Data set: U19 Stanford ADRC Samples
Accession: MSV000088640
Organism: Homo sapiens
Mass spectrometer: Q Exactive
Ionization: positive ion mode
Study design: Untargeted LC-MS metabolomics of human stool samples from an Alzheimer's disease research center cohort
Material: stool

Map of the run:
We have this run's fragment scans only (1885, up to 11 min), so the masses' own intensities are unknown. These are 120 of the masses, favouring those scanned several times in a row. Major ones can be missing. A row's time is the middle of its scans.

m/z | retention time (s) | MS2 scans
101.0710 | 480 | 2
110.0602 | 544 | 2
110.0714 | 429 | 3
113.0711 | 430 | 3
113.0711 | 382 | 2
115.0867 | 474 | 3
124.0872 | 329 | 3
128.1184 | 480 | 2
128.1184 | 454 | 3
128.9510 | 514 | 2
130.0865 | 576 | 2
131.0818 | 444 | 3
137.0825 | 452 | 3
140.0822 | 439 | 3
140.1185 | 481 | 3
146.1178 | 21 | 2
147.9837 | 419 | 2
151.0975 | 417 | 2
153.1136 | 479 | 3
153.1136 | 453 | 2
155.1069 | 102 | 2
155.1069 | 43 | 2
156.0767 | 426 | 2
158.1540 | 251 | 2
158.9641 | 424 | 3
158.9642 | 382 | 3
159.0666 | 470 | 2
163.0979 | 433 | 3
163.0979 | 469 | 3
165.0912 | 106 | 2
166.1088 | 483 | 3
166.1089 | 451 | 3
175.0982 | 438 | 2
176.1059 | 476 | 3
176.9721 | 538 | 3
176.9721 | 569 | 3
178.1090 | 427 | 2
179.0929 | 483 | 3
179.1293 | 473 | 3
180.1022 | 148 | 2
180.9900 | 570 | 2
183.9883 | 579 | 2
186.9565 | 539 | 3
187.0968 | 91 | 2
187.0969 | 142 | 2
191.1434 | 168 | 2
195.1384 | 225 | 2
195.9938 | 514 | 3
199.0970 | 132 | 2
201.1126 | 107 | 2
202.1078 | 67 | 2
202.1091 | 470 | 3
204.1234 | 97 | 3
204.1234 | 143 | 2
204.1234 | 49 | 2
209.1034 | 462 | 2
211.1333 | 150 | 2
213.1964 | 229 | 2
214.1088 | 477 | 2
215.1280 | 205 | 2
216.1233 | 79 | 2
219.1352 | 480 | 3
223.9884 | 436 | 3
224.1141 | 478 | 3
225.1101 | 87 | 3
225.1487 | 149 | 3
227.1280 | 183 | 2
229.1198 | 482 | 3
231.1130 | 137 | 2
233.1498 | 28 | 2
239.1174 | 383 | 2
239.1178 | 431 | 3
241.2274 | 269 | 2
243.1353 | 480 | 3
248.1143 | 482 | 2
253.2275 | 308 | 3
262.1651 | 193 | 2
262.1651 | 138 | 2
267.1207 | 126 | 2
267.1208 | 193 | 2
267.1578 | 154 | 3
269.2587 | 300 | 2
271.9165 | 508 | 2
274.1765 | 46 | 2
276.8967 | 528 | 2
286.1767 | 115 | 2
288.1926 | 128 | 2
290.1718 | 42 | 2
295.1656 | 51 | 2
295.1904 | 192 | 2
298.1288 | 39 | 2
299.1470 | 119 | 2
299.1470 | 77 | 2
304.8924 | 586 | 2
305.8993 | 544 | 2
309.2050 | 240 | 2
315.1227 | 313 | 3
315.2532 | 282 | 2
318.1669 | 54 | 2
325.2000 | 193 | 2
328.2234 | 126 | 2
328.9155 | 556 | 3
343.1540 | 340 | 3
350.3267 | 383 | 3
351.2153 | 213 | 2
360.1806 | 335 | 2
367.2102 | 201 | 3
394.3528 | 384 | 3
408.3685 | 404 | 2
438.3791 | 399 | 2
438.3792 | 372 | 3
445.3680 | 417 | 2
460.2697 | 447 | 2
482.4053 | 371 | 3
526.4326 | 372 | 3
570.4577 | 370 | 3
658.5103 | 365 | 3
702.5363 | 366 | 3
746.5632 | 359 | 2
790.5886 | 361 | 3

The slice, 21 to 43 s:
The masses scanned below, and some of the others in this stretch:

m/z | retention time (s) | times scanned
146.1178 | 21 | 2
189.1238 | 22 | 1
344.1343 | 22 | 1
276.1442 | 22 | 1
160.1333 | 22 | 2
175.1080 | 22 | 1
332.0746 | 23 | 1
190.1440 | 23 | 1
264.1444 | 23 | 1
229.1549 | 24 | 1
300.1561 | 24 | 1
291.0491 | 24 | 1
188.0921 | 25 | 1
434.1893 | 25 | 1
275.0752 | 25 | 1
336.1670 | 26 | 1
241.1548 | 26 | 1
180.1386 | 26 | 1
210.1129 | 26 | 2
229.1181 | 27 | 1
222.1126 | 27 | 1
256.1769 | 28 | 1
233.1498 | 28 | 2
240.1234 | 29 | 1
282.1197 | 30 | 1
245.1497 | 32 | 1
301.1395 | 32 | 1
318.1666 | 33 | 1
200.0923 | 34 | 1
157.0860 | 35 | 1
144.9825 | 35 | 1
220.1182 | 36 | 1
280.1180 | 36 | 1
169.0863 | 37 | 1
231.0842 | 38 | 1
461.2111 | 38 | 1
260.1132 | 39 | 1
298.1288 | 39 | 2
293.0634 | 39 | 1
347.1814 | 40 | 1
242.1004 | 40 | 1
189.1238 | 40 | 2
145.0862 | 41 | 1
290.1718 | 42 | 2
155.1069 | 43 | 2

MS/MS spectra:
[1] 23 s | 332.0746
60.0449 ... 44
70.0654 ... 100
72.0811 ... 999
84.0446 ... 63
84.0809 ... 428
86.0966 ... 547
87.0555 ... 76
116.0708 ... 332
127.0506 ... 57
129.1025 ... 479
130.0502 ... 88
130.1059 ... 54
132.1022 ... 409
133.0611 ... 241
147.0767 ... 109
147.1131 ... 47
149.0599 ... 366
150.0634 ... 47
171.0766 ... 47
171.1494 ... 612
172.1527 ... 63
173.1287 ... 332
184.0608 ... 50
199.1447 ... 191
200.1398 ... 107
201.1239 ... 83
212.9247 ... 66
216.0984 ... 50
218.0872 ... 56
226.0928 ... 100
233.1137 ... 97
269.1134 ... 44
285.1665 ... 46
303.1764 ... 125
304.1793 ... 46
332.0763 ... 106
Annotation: [M+K]+ of C11H19NO8; a weak lead is N-Acetylmuramic Acid, CC(=O)NC1C(O)OC(CO)C(O)C1OC(C)C(=O)O or something close to it. Another ion of the same compound would help confirm this.
Annotated peaks:
  m/z 60.0449 C2H6NO+
  m/z 70.0654 C4H8N+
  m/z 72.0811 C4H10N+
  m/z 84.0446 C4H6NO+
  m/z 84.0809 C5H10N+
  m/z 86.0966 C5H12N+
  m/z 116.0708 C5H10NO2+
  m/z 130.0502 C5H8NO3+
  m/z 132.1022 C6H14NO2+ (C5H5KO6 lost)
  m/z 149.0599 C9H9O2+
  m/z 184.0608 C8H10NO4+
  m/z 226.0928 C7H16NO7+ (C4H3KO lost)
  m/z 332.0763 C11H19KNO8+ precursor

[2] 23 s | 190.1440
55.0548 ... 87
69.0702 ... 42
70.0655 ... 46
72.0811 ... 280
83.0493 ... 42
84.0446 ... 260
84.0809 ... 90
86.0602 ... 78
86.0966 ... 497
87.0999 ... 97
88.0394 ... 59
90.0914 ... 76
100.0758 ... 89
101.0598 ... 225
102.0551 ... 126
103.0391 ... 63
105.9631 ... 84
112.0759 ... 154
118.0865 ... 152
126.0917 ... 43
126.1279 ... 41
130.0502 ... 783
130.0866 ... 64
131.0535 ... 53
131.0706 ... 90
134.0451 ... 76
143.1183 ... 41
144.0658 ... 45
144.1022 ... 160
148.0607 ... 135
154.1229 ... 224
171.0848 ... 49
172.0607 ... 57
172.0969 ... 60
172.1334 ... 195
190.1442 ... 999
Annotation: C9H20NO3+; most likely C9H19NO3 as [M+H]+. No structure assigned.
Annotated peaks:
  m/z 55.0548 C4H7+ (C5H13NO3 lost)
  m/z 69.0702 C5H9+ (C4H11NO3 lost)
  m/z 70.0655 C4H8N+ (C5H12O3 lost)
  m/z 72.0811 C4H10N+ (C5H10O3 lost)
  m/z 83.0493 C5H7O+
  m/z 84.0446 C4H6NO+
  m/z 84.0809 C5H10N+ (C4H10O3 lost)
  m/z 86.0602 C4H8NO+ (C5H12O2 lost)
  m/z 86.0966 C5H12N+ (C4H8O3 lost)
  m/z 88.0394 C3H6NO2+ (C6H14O lost)
  m/z 90.0914 C4H12NO+ (C5H8O2 lost)
  m/z 100.0758 C5H10NO+ (C4H10O2 lost)
  m/z 101.0598 C5H9O2+ (C4H11NO lost)
  m/z 102.0551 C4H8NO2+ (C5H12O lost)
  m/z 103.0391 C4H7O3+ (C5H13N lost)
  m/z 112.0759 C6H10NO+
  m/z 118.0865 C5H12NO2+ (C4H8O lost)
  m/z 126.0917 C7H12NO+
  m/z 126.1279 C8H16N+ (CH2O2 + H2O lost)
  m/z 130.0866 C6H12NO2+ (C3H8O lost)
  m/z 131.0706 C6H11O3+ (C3H9N lost)
  m/z 144.1022 C7H14NO2+ (C2H6O lost)
  m/z 154.1229 C9H16NO+ (2 H2O lost)
  m/z 172.1334 C9H18NO2+ (H2O lost)
  m/z 190.1442 C9H20NO3+ precursor
Structure candidates for C9H19NO3 [M+H]+, most likely first:
  CC(O)C(C)NCCCCC(=O)O (in silico), p=0.08
  5-(4-hydroxybutylamino)pentanoic acid, O=C(O)CCCCNCCCCO, p=0.07
  not listed, p=0.85

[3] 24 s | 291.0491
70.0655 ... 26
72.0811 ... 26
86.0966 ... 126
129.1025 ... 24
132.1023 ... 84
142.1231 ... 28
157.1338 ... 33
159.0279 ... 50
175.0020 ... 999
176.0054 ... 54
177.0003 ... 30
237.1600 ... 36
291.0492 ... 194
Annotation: [M+K]+ of C10H12N4O4; a weak lead is Deoxyinosine, O=c1[nH]cnc2c1ncn2C1CC(O)C(CO)O1 or something close to it. Another ion of the same compound would help confirm this.

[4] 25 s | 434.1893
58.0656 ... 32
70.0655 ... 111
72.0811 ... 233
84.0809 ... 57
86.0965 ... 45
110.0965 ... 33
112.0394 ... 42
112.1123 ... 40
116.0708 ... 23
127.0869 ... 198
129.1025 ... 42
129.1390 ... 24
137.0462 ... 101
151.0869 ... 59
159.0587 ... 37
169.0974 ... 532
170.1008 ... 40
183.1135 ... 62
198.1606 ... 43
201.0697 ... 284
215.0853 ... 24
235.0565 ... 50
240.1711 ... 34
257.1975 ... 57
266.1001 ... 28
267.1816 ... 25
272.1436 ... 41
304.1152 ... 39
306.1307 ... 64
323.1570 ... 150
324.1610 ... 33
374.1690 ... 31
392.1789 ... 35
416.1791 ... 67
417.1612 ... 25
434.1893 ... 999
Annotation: C17H32N5O4S2+; most likely C17H31N5O4S2 as [M+H]+. No structure assigned. Likely class: Carboxylic acids and derivatives.
Annotated peaks:
  m/z 58.0656 C3H8N+
  m/z 70.0655 C4H8N+
  m/z 72.0811 C4H10N+
  m/z 84.0809 C5H10N+
  m/z 86.0965 C5H12N+
  m/z 110.0965 C7H12N+
  m/z 112.0394 C5H6NO2+
  m/z 112.1123 C7H14N+
  m/z 116.0708 C5H10NO2+
  m/z 127.0869 C6H11N2O+
  m/z 129.1025 C6H13N2O+
  m/z 129.1390 C7H17N2+
  m/z 151.0869 C8H11N2O+
  m/z 159.0587 C6H11N2OS+
  m/z 169.0974 C8H13N2O2+
  m/z 183.1135 C9H15N2O2+
  m/z 198.1606 C10H20N3O+
  m/z 235.0565 C8H15N2O2S2+ (C9H17N3O2 lost)
  m/z 240.1711 C12H22N3O2+ (C5H10N2O2S2 lost)
  m/z 257.1975 C12H25N4O2+ (C5H7NO2S2 lost)
  m/z 266.1001 C9H20N3O2S2+ (C8H12N2O2 lost)
  m/z 267.1816 C13H23N4O2+ (C4H9NO2S2 lost)
  m/z 272.1436 C12H22N3O2S+ (C5H10N2O2S lost)
  m/z 304.1152 C12H22N3O2S2+ (C5H10N2O2 lost)
  m/z 306.1307 C12H24N3O2S2+ (C5H8N2O2 lost)
  m/z 323.1570 C12H27N4O2S2+ (C5H5NO2 lost)
  m/z 374.1690 C15H28N5O2S2+ (C2H4O2 lost)
  m/z 392.1789 C15H30N5O3S2+ (C2H2O lost)
  m/z 416.1791 C17H30N5O3S2+ (H2O lost)
  m/z 417.1612 C17H29N4O4S2+ (NH3 lost)
  m/z 434.1893 C17H32N5O4S2+ precursor

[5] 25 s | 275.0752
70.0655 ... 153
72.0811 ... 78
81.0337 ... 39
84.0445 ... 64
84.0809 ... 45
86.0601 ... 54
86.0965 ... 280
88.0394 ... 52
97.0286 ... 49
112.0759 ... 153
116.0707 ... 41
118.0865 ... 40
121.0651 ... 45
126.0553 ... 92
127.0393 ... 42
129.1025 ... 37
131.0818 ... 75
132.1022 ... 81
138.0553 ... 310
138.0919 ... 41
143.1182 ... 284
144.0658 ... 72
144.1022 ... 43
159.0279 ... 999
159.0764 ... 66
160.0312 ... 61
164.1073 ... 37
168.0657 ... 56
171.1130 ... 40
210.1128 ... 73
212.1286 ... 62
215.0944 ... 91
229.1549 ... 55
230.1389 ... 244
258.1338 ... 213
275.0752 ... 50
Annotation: Appears at about the same time as scan 3, and together they fit one molecule, C10H12N4O4, as [M+K]+ there and [M+Na]+ here. Tentatively Deoxyinosine, O=c1[nH]cnc2c1ncn2C1CC(O)C(CO)O1 (C10H12N4O4, [M+Na]+). Likely class: Purine nucleosides.
Annotated peaks:
  m/z 70.0655 C4H8N+
  m/z 72.0811 C4H10N+
  m/z 84.0445 C4H6NO+ (C6H6N3NaO3 lost)
  m/z 84.0809 C5H10N+ (C5H2N3NaO4 lost)
  m/z 86.0601 C4H8NO+ (C6H4N3NaO3 lost)
  m/z 88.0394 C3H6NO2+ (C7H6N3NaO2 lost)
  m/z 97.0286 C5H5O2+ (C5H7N4NaO2 lost)
  m/z 112.0759 C6H10NO+ (C4H2N3NaO3 lost)
  m/z 116.0707 C5H10NO2+ (C5H2N3NaO2 lost)
  m/z 121.0651 C8H9O+ (C2H3N4NaO3 lost)
  m/z 126.0553 C6H8NO2+ (C4H4N3NaO2 lost)
  m/z 127.0393 C6H7O3+ (C4H5N4NaO lost)
  m/z 138.0553 C7H8NO2+ (C3H4N3NaO2 lost)
  m/z 138.0919 C8H12NO+ (C2N3NaO3 lost)
  m/z 144.0658 C6H10NO3+ (C4H2N3NaO lost)
  m/z 159.0279 C5H4N4NaO+ (C5H8O3 lost)
  m/z 159.0764 C6H11N2O3+ (C4HN2NaO lost)
  m/z 168.0657 C8H10NO3+ (C2H2N3NaO lost)
  m/z 275.0752 C10H12N4NaO4+ precursor
Structure candidates for C10H12N4O4 [M+Na]+, most likely first:
  Deoxyinosine, O=c1[nH]cnc2c1ncn2C1CC(O)C(CO)O1, p=0.69
  not listed, p=0.31

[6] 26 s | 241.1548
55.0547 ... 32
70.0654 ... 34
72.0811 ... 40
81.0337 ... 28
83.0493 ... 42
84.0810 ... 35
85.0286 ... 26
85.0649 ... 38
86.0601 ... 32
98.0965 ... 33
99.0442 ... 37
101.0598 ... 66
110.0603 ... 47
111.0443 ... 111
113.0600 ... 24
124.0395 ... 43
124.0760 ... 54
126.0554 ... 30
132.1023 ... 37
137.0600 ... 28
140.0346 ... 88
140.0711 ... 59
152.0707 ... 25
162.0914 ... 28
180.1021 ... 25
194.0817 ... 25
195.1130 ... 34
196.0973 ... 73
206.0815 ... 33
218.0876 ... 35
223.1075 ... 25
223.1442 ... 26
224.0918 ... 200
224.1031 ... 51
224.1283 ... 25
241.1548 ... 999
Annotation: Composition C12H21N2O3+; not identified further. A better scan would help confirm this.
Annotated peaks:
  m/z 55.0547 C4H7+ (C8H14N2O3 lost)
  m/z 70.0654 C4H8N+ (C8H13NO3 lost)
  m/z 72.0811 C4H10N+ (C8H11NO3 lost)
  m/z 81.0337 C5H5O+ (C7H16N2O2 lost)
  m/z 83.0493 C5H7O+ (C7H14N2O2 lost)
  m/z 84.0810 C5H10N+ (C7H11NO3 lost)
  m/z 85.0286 C4H5O2+ (C8H16N2O lost)
  m/z 85.0649 C5H9O+ (C7H12N2O2 lost)
  m/z 86.0601 C4H8NO+ (C8H13NO2 lost)
  m/z 98.0965 C6H12N+ (C6H9NO3 lost)
  m/z 99.0442 C5H7O2+ (C7H14N2O lost)
  m/z 101.0598 C5H9O2+ (C7H12N2O lost)
  m/z 110.0603 C6H8NO+ (C6H13NO2 lost)
  m/z 111.0443 C6H7O2+ (C6H14N2O lost)
  m/z 113.0600 C6H9O2+ (C6H12N2O lost)
  m/z 124.0395 C6H6NO2+ (C6H15NO lost)
  m/z 124.0760 C7H10NO+ (C5H11NO2 lost)
  m/z 126.0554 C6H8NO2+ (C6H13NO lost)
  m/z 132.1023 C6H14NO2+ (C6H7NO lost)
  m/z 137.0600 C8H9O2+ (C4H12N2O lost)
  m/z 140.0346 C6H6NO3+ (C6H15N lost)
  m/z 140.0711 C7H10NO2+ (C5H11NO lost)
  m/z 152.0707 C8H10NO2+ (C4H11NO lost)
  m/z 162.0914 C10H12NO+
  m/z 180.1021 C10H14NO2+ (C2H7NO lost)
  m/z 195.1130 C10H15N2O2+ (C2H6O lost)
  m/z 196.0973 C10H14NO3+ (C2H7N lost)
  m/z 223.1442 C12H19N2O2+ (H2O lost)
  m/z 224.1283 C12H18NO3+ (NH3 lost)
  m/z 241.1548 C12H21N2O3+ precursor

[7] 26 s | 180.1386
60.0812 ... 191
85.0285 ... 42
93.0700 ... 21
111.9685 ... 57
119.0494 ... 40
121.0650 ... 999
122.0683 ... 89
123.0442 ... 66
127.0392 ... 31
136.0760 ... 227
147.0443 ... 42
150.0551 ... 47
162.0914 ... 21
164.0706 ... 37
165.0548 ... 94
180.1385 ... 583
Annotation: [M]+ of C11H18NO, probably Candicine, C[N+](C)(C)CCc1ccc(O)cc1. Likely class: Benzene and substituted derivatives.
Annotated peaks:
  m/z 60.0812 C3H10N+ protonated trimethylamine
  m/z 121.0650 C8H9O+ (*CCc1ccc(O)cc1)
  m/z 136.0760 C8H10NO+ (C3H8 lost)
  m/z 180.1385 C11H18NO+ precursor
Structure candidates for C11H18NO [M]+, most likely first:
  Candicine, C[N+](C)(C)CCc1ccc(O)cc1, p=0.80
  not listed, p=0.20

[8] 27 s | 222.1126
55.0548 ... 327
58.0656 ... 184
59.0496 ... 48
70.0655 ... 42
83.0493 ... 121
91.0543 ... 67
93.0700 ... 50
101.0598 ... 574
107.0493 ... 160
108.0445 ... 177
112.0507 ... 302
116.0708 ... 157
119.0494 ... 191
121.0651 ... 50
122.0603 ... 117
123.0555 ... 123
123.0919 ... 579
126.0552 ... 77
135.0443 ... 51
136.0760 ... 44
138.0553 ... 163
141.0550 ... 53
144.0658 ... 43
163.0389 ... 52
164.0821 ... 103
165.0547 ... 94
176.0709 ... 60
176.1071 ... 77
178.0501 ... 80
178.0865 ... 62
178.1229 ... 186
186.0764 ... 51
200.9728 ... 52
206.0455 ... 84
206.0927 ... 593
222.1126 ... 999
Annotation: C12H16NO3+; most likely C12H15NO3 as [M+H]+. No structure assigned.
Annotated peaks:
  m/z 55.0548 C4H7+ (C8H9NO3 lost)
  m/z 58.0656 C3H8N+ (C9H8O3 lost)
  m/z 59.0496 C3H7O+ (C9H9NO2 lost)
  m/z 70.0655 C4H8N+ (C8H8O3 lost)
  m/z 83.0493 C5H7O+ (C7H9NO2 lost)
  m/z 91.0543 C7H7+ (C5H9NO3 lost)
  m/z 93.0700 C7H9+ (C5H7NO3 lost)
  m/z 101.0598 C5H9O2+ (C7H7NO lost)
  m/z 107.0493 C7H7O+ (C5H9NO2 lost)
  m/z 108.0445 C6H6NO+ (C6H10O2 lost)
  m/z 116.0708 C5H10NO2+ (C7H6O lost)
  m/z 119.0494 C8H7O+ (C4H9NO2 lost)
  m/z 121.0651 C8H9O+ (C4H7NO2 lost)
  m/z 122.0603 C7H8NO+ (C5H8O2 lost)
  m/z 126.0552 C6H8NO2+ (C6H8O lost)
  m/z 135.0443 C8H7O2+ (C4H9NO lost)
  m/z 136.0760 C8H10NO+ (C4H6O2 lost)
  m/z 138.0553 C7H8NO2+ (C5H8O lost)
  m/z 141.0550 C7H9O3+ (C5H7N lost)
  m/z 144.0658 C6H10NO3+ (C6H6 lost)
  m/z 163.0389 C9H7O3+ (C3H9N lost)
  m/z 165.0547 C9H9O3+ (C3H7N lost)
  m/z 176.0709 C10H10NO2+ (C2H6O lost)
  m/z 176.1071 C11H14NO+ (CH2O2 lost)
  m/z 178.0501 C9H8NO3+ (C3H8 lost)
  m/z 178.0865 C10H12NO2+ (C2H4O lost)
  m/z 178.1229 C11H16NO+ (CO2 lost)
  m/z 222.1126 C12H16NO3+ precursor
Structure candidates for C12H15NO3 [M+H]+, most likely first:
  2-[(2-hydroxyphenyl)methylideneamino]-3-methylbutanoic acid, CC(C)C(N=Cc1ccccc1O)C(=O)O, p=0.11
  not listed, p=0.89

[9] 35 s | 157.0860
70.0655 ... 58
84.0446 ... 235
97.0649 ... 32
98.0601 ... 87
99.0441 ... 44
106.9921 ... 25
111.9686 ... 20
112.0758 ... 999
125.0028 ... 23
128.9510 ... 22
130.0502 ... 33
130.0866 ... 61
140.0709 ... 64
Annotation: C8H13O3+; most likely C8H12O3 as [M+H]+. No structure assigned. Much of the strong signal is not assigned to this ion.

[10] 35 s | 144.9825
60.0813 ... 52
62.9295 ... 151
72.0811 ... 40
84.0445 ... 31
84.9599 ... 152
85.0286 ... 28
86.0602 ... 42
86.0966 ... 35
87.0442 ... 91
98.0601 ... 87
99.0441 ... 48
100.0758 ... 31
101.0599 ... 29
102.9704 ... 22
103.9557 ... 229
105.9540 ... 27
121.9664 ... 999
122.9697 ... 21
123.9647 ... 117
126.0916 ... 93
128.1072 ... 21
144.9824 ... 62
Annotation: Likely inorganic or metal-containing ion.

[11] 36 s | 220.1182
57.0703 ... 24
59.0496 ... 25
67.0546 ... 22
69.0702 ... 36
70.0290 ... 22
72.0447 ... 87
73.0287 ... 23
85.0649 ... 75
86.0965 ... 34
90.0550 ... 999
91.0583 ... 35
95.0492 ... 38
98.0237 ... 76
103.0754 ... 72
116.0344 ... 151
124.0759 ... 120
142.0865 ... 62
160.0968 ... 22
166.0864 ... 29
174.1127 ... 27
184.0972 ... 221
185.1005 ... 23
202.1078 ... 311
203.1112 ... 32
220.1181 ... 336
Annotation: Level 2: pantothenic acid | C9H17NO5 | [M+H]+ | OC(=O)CCNC(=O)C(O)C(C)(C)CO. (Organic oxygen compounds / Organooxygen compounds).
Annotated peaks:
  m/z 57.0703 C4H9+ (C5H9NO5 lost)
  m/z 59.0496 C3H7O+ (C6H11NO4 lost)
  m/z 67.0546 C5H7+ (C4H11NO5 lost)
  m/z 69.0702 C5H9+ (C4H9NO5 lost)
  m/z 70.0290 C3H4NO+ (C6H14O4 lost)
  m/z 72.0447 C3H6NO+ (C6H12O4 lost)
  m/z 73.0287 C3H5O2+ (C6H13NO3 lost)
  m/z 85.0649 C5H9O+ (C4H9NO4 lost)
  m/z 86.0965 C5H12N+ (C4H6O5 lost)
  m/z 90.0550 C3H8NO2+ (C6H10O3 lost)
  m/z 95.0492 C6H7O+
  m/z 98.0237 C4H4NO2+
  m/z 103.0754 C5H11O2+ (*C(O)C(C)(C)CO)
  m/z 116.0344 C4H6NO3+ (*C(=O)NCCC(=O)O)
  m/z 124.0759 C7H10NO+
  m/z 142.0865 C7H12NO2+ (C2H6O3 lost)
  m/z 160.0968 C7H14NO3+ (*CNC(=O)C(O)C(C)(C)CO)
  m/z 166.0864 C9H12NO2+ (3 H2O lost)
  m/z 174.1127 C8H16NO3+ (CH2O2 lost)
  m/z 184.0972 C9H14NO3+ (2 H2O lost)
  m/z 202.1078 C9H16NO4+ (H2O lost)
  m/z 220.1181 C9H18NO5+ precursor

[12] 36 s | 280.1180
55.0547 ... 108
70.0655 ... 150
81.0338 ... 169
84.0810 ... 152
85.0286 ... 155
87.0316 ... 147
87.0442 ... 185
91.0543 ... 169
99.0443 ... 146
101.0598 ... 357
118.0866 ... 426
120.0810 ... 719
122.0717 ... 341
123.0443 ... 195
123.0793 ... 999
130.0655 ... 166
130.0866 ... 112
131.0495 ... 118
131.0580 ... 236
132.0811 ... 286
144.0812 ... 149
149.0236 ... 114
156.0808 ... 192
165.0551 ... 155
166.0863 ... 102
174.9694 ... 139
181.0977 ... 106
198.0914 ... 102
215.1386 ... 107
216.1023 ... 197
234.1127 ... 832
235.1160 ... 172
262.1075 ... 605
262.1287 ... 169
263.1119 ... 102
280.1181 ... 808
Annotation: Composition C14H18NO5+; not identified further.
Annotated peaks:
  m/z 55.0547 C4H7+
  m/z 70.0655 C4H8N+
  m/z 81.0338 C5H5O+ (C9H13NO4 lost)
  m/z 84.0810 C5H10N+ (C9H8O5 lost)
  m/z 85.0286 C4H5O2+ (C10H13NO3 lost)
  m/z 87.0442 C4H7O2+ (C10H11NO3 lost)
  m/z 91.0543 C7H7+ (C7H11NO5 lost)
  m/z 99.0443 C5H7O2+ (C9H11NO3 lost)
  m/z 101.0598 C5H9O2+ (C9H9NO3 lost)
  m/z 118.0866 C5H12NO2+ (C9H6O3 lost)
  m/z 120.0810 C8H10N+ (C6H8O5 lost)
  m/z 123.0443 C7H7O2+ (C7H11NO3 lost)
  m/z 130.0655 C9H8N+ (C5H10O5 lost)
  m/z 130.0866 C6H12NO2+ (C8H6O3 lost)
  m/z 131.0495 C9H7O+ (C5H11NO4 lost)
  m/z 132.0811 C9H10N+ (C5H8O5 lost)
  m/z 144.0812 C10H10N+ (C4H8O5 lost)
  m/z 149.0236 C8H5O3+ (C6H13NO2 lost)
  m/z 156.0808 C11H10N+ (C3H8O5 lost)
  m/z 165.0551 C9H9O3+ (C5H9NO2 lost)
  m/z 166.0863 C9H12NO2+ (C5H6O3 lost)
  m/z 198.0914 C13H12NO+
  m/z 216.1023 C13H14NO2+ (CH2O2 + H2O lost)
  m/z 234.1127 C13H16NO3+ (CH2O2 lost)
  m/z 262.1075 C14H16NO4+ (H2O lost)
  m/z 280.1181 C14H18NO5+ precursor

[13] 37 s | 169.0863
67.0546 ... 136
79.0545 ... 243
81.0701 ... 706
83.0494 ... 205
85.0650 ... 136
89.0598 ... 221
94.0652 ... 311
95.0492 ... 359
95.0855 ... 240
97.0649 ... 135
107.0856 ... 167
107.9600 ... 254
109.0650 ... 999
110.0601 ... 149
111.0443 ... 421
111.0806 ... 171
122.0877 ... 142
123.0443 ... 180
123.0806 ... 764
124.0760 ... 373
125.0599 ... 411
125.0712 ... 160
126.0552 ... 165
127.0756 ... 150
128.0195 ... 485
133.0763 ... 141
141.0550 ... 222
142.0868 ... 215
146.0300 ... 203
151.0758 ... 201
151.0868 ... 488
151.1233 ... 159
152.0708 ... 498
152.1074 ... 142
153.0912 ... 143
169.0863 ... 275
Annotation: Precursor loses C2H4 to 141.0550, CH2O2 to 123.0806, C2H4O2 to 109.0650, C2H2O3 to 95.0855. Fragments with one fitting formula: 141.0550 C7H9O3+, 127.0756 C7H11O2+, 126.0552 C6H8NO2+, 125.0712 C6H9N2O+, 125.0599 C7H9O2+, 124.0760 C7H10NO+, 123.0806 C8H11O+, 123.0443 C7H7O2+, 111.0806 C7H11O+, 111.0443 C6H7O2+, 110.0601 C6H8NO+, 109.0650 C7H9O+, 107.0856 C8H11+, 97.0649 C6H9O+, 95.0855 C7H11+, 95.0492 C6H7O+, 94.0652 C6H8N+, 89.0598 C4H9O2+, 85.0650 C5H9O+, 83.0494 C5H7O+, 81.0701 C6H9+, 79.0545 C6H7+, 67.0546 C5H7+. Commonly read as 89.0598 (polyethylene glycol unit), though other structures fit. No formula scored well. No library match.

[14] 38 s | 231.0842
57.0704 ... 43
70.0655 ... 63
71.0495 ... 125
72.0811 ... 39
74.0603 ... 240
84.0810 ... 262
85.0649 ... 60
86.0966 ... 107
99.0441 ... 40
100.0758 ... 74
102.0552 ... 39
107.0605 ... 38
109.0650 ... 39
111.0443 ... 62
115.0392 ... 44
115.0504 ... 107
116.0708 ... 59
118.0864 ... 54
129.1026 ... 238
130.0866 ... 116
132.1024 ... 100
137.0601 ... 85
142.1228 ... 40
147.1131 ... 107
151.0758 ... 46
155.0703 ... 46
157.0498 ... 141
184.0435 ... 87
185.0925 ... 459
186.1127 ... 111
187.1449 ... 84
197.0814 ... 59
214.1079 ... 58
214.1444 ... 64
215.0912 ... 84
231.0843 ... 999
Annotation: Fragments with one fitting formula: 115.0504 C4H7N2O2+, 107.0605 C6H7N2+, 102.0552 C4H8NO2+, 100.0758 C5H10NO+, 85.0649 C5H9O+, 84.0810 C5H10N+, 74.0603 C3H8NO+, 72.0811 C4H10N+, 71.0495 C4H7O+, 70.0655 C4H8N+, 57.0704 C4H9+. Commonly read as 84.0810 (lysine or pipecolate immonium), though other structures fit. No formula scored well. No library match.

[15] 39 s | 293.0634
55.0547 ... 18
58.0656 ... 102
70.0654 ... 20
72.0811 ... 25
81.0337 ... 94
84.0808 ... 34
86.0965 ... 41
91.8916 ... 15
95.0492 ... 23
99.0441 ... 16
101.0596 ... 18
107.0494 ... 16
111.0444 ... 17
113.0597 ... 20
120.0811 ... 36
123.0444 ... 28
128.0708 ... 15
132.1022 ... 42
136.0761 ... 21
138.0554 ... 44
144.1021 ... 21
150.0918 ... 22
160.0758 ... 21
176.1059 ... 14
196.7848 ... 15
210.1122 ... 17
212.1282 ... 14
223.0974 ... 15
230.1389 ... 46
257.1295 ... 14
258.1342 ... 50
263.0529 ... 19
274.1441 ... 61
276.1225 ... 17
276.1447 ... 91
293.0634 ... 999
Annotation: Precursor loses CH2O to 263.0529. Fragments with one fitting formula: 144.1021 C7H14NO2+, 138.0554 C7H8NO2+, 132.1022 C6H14NO2+, 128.0708 C6H10NO2+, 123.0444 C7H7O2+, 113.0597 C6H9O2+, 111.0444 C6H7O2+, 107.0494 C7H7O+, 99.0441 C5H7O2+, 95.0492 C6H7O+, 86.0965 C5H12N+, 84.0808 C5H10N+, 81.0337 C5H5O+, 72.0811 C4H10N+, 70.0654 C4H8N+, 58.0656 C3H8N+, 55.0547 C4H7+. Commonly read as 86.0965 (leucine or isoleucine immonium), 84.0808 (lysine or pipecolate immonium), 70.0654 (proline immonium), though other structures fit. No formula scored well. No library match.

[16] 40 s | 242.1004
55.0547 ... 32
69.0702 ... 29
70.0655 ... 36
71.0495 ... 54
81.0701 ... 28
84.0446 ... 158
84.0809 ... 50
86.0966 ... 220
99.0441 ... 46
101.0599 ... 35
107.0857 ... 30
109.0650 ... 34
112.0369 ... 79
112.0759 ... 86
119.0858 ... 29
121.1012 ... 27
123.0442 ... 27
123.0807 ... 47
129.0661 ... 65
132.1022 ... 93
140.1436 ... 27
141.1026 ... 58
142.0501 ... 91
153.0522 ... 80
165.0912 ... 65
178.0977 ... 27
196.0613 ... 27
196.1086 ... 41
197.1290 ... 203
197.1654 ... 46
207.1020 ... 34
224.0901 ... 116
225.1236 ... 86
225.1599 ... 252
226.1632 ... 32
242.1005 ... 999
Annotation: Comes out with scan 11, and the two masses fit one molecule, C9H17NO5, as [M+H]+ there and [M+Na]+ here. That would make the ion C9H17NNaO5+.
Annotated peaks:
  m/z 55.0547 C4H7+ (C5H10NNaO5 lost)
  m/z 69.0702 C5H9+ (C4H8NNaO5 lost)
  m/z 70.0655 C4H8N+ (C5H9NaO5 lost)
  m/z 71.0495 C4H7O+ (C5H10NNaO4 lost)
  m/z 81.0701 C6H9+ (C3H8NNaO5 lost)
  m/z 84.0446 C4H6NO+ (C5H11NaO4 lost)
  m/z 84.0809 C5H10N+ (C4H7NaO5 lost)
  m/z 86.0966 C5H12N+ (C4H5NaO5 lost)
  m/z 99.0441 C5H7O2+ (C4H10NNaO3 lost)
  m/z 101.0599 C5H9O2+ (C4H8NNaO3 lost)
  m/z 107.0857 C8H11+
  m/z 109.0650 C7H9O+
  m/z 112.0369 C3H7NNaO2+ (C6H10O3 lost)
  m/z 112.0759 C6H10NO+ (C3H7NaO4 lost)
  m/z 119.0858 C9H11+
  m/z 121.1012 C9H13+
  m/z 123.0442 C7H7O2+
  m/z 123.0807 C8H11O+
  m/z 132.1022 C6H14NO2+ (C3H3NaO3 lost)
  m/z 142.0501 C6H8NO3+
  m/z 153.0522 C6H10NaO3+ (C3H7NO2 lost)
  m/z 224.0901 C9H15NNaO4+ (H2O lost)
  m/z 242.1005 C9H17NNaO5+ precursor

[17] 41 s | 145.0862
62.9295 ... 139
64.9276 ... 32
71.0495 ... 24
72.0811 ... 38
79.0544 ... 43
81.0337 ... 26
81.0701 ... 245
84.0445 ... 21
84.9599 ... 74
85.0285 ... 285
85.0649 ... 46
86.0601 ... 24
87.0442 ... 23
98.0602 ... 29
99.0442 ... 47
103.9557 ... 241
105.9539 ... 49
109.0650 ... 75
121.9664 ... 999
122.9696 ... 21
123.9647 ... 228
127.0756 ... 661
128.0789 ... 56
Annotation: C7H13O3+; most likely C7H12O3 as [M+H]+. No structure assigned. Much of the strong signal is not assigned to this ion.

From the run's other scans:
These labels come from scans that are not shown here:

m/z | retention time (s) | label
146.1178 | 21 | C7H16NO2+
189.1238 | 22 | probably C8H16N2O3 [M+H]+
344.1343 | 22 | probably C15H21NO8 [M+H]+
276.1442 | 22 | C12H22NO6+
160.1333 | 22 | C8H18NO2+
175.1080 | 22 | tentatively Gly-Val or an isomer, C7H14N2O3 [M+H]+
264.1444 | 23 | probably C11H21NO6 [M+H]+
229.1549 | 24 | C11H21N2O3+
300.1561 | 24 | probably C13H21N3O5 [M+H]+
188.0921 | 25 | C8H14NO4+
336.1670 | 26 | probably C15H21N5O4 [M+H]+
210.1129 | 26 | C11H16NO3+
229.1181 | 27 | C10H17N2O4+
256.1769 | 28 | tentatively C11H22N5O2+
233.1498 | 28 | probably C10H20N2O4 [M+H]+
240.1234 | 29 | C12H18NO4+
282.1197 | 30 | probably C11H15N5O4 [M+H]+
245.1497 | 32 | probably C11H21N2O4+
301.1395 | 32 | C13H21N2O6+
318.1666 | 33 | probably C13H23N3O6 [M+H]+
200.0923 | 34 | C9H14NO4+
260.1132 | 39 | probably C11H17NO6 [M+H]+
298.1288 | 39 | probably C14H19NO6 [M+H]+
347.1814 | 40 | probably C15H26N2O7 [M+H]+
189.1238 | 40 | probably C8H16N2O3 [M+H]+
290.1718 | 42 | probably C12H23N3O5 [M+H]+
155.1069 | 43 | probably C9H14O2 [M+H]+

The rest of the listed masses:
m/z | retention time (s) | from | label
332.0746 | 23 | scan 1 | tentatively N-Acetylmuramic Acid or an isomer, C11H19NO8 [M+K]+
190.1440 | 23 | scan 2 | probably C9H19NO3 [M+H]+
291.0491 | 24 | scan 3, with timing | probably [M+K]+ of the molecule that gives 275.0752 (tentatively Deoxyinosine)
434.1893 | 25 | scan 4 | probably C17H31N5O4S2 [M+H]+
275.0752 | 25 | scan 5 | tentatively Deoxyinosine, C10H12N4O4 [M+Na]+
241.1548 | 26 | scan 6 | probably C12H21N2O3+
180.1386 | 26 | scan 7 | likely Candicine, C11H18NO [M]+
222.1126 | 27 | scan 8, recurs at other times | probably C12H15NO3 [M+H]+ (perhaps background, or a peak's tail)
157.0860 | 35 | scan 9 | probably C8H12O3 [M+H]+ (the spectrum may be mixed)
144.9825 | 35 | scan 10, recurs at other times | probably an inorganic or metal-containing ion (perhaps background, or a peak's tail)
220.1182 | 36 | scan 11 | putatively pantothenic acid, C9H17NO5 [M+H]+
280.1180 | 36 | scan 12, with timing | probably [M+H-H2O]+ of the molecule that gives 298.1288 (C14H19NO6)
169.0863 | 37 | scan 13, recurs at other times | unknown (perhaps background, or a peak's tail)
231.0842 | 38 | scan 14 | unknown
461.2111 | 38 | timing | probably [2M+Na]+ of the molecule that gives 220.1182 (putatively pantothenic acid)
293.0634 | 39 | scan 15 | unknown
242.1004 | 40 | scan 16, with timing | probably [M+Na]+ of the molecule that gives 220.1182 (putatively pantothenic acid)
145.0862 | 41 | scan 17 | probably C7H12O3 [M+H]+ (the spectrum may be mixed)

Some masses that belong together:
- At 25 s, 2 masses probably come from one molecule, tentatively Deoxyinosine (C10H12N4O4): 275.0752 [M+Na]+ and 291.0491 [M+K]+.
- At 36 s, 3 masses probably come from one molecule, putatively pantothenic acid (C9H17NO5): 220.1182 [M+H]+, 242.1004 [M+Na]+ and 461.2111 [2M+Na]+.
- At 39 s, 2 masses probably come from one molecule, C14H19NO6: 298.1288 [M+H]+ and 280.1180 [M+H-H2O]+.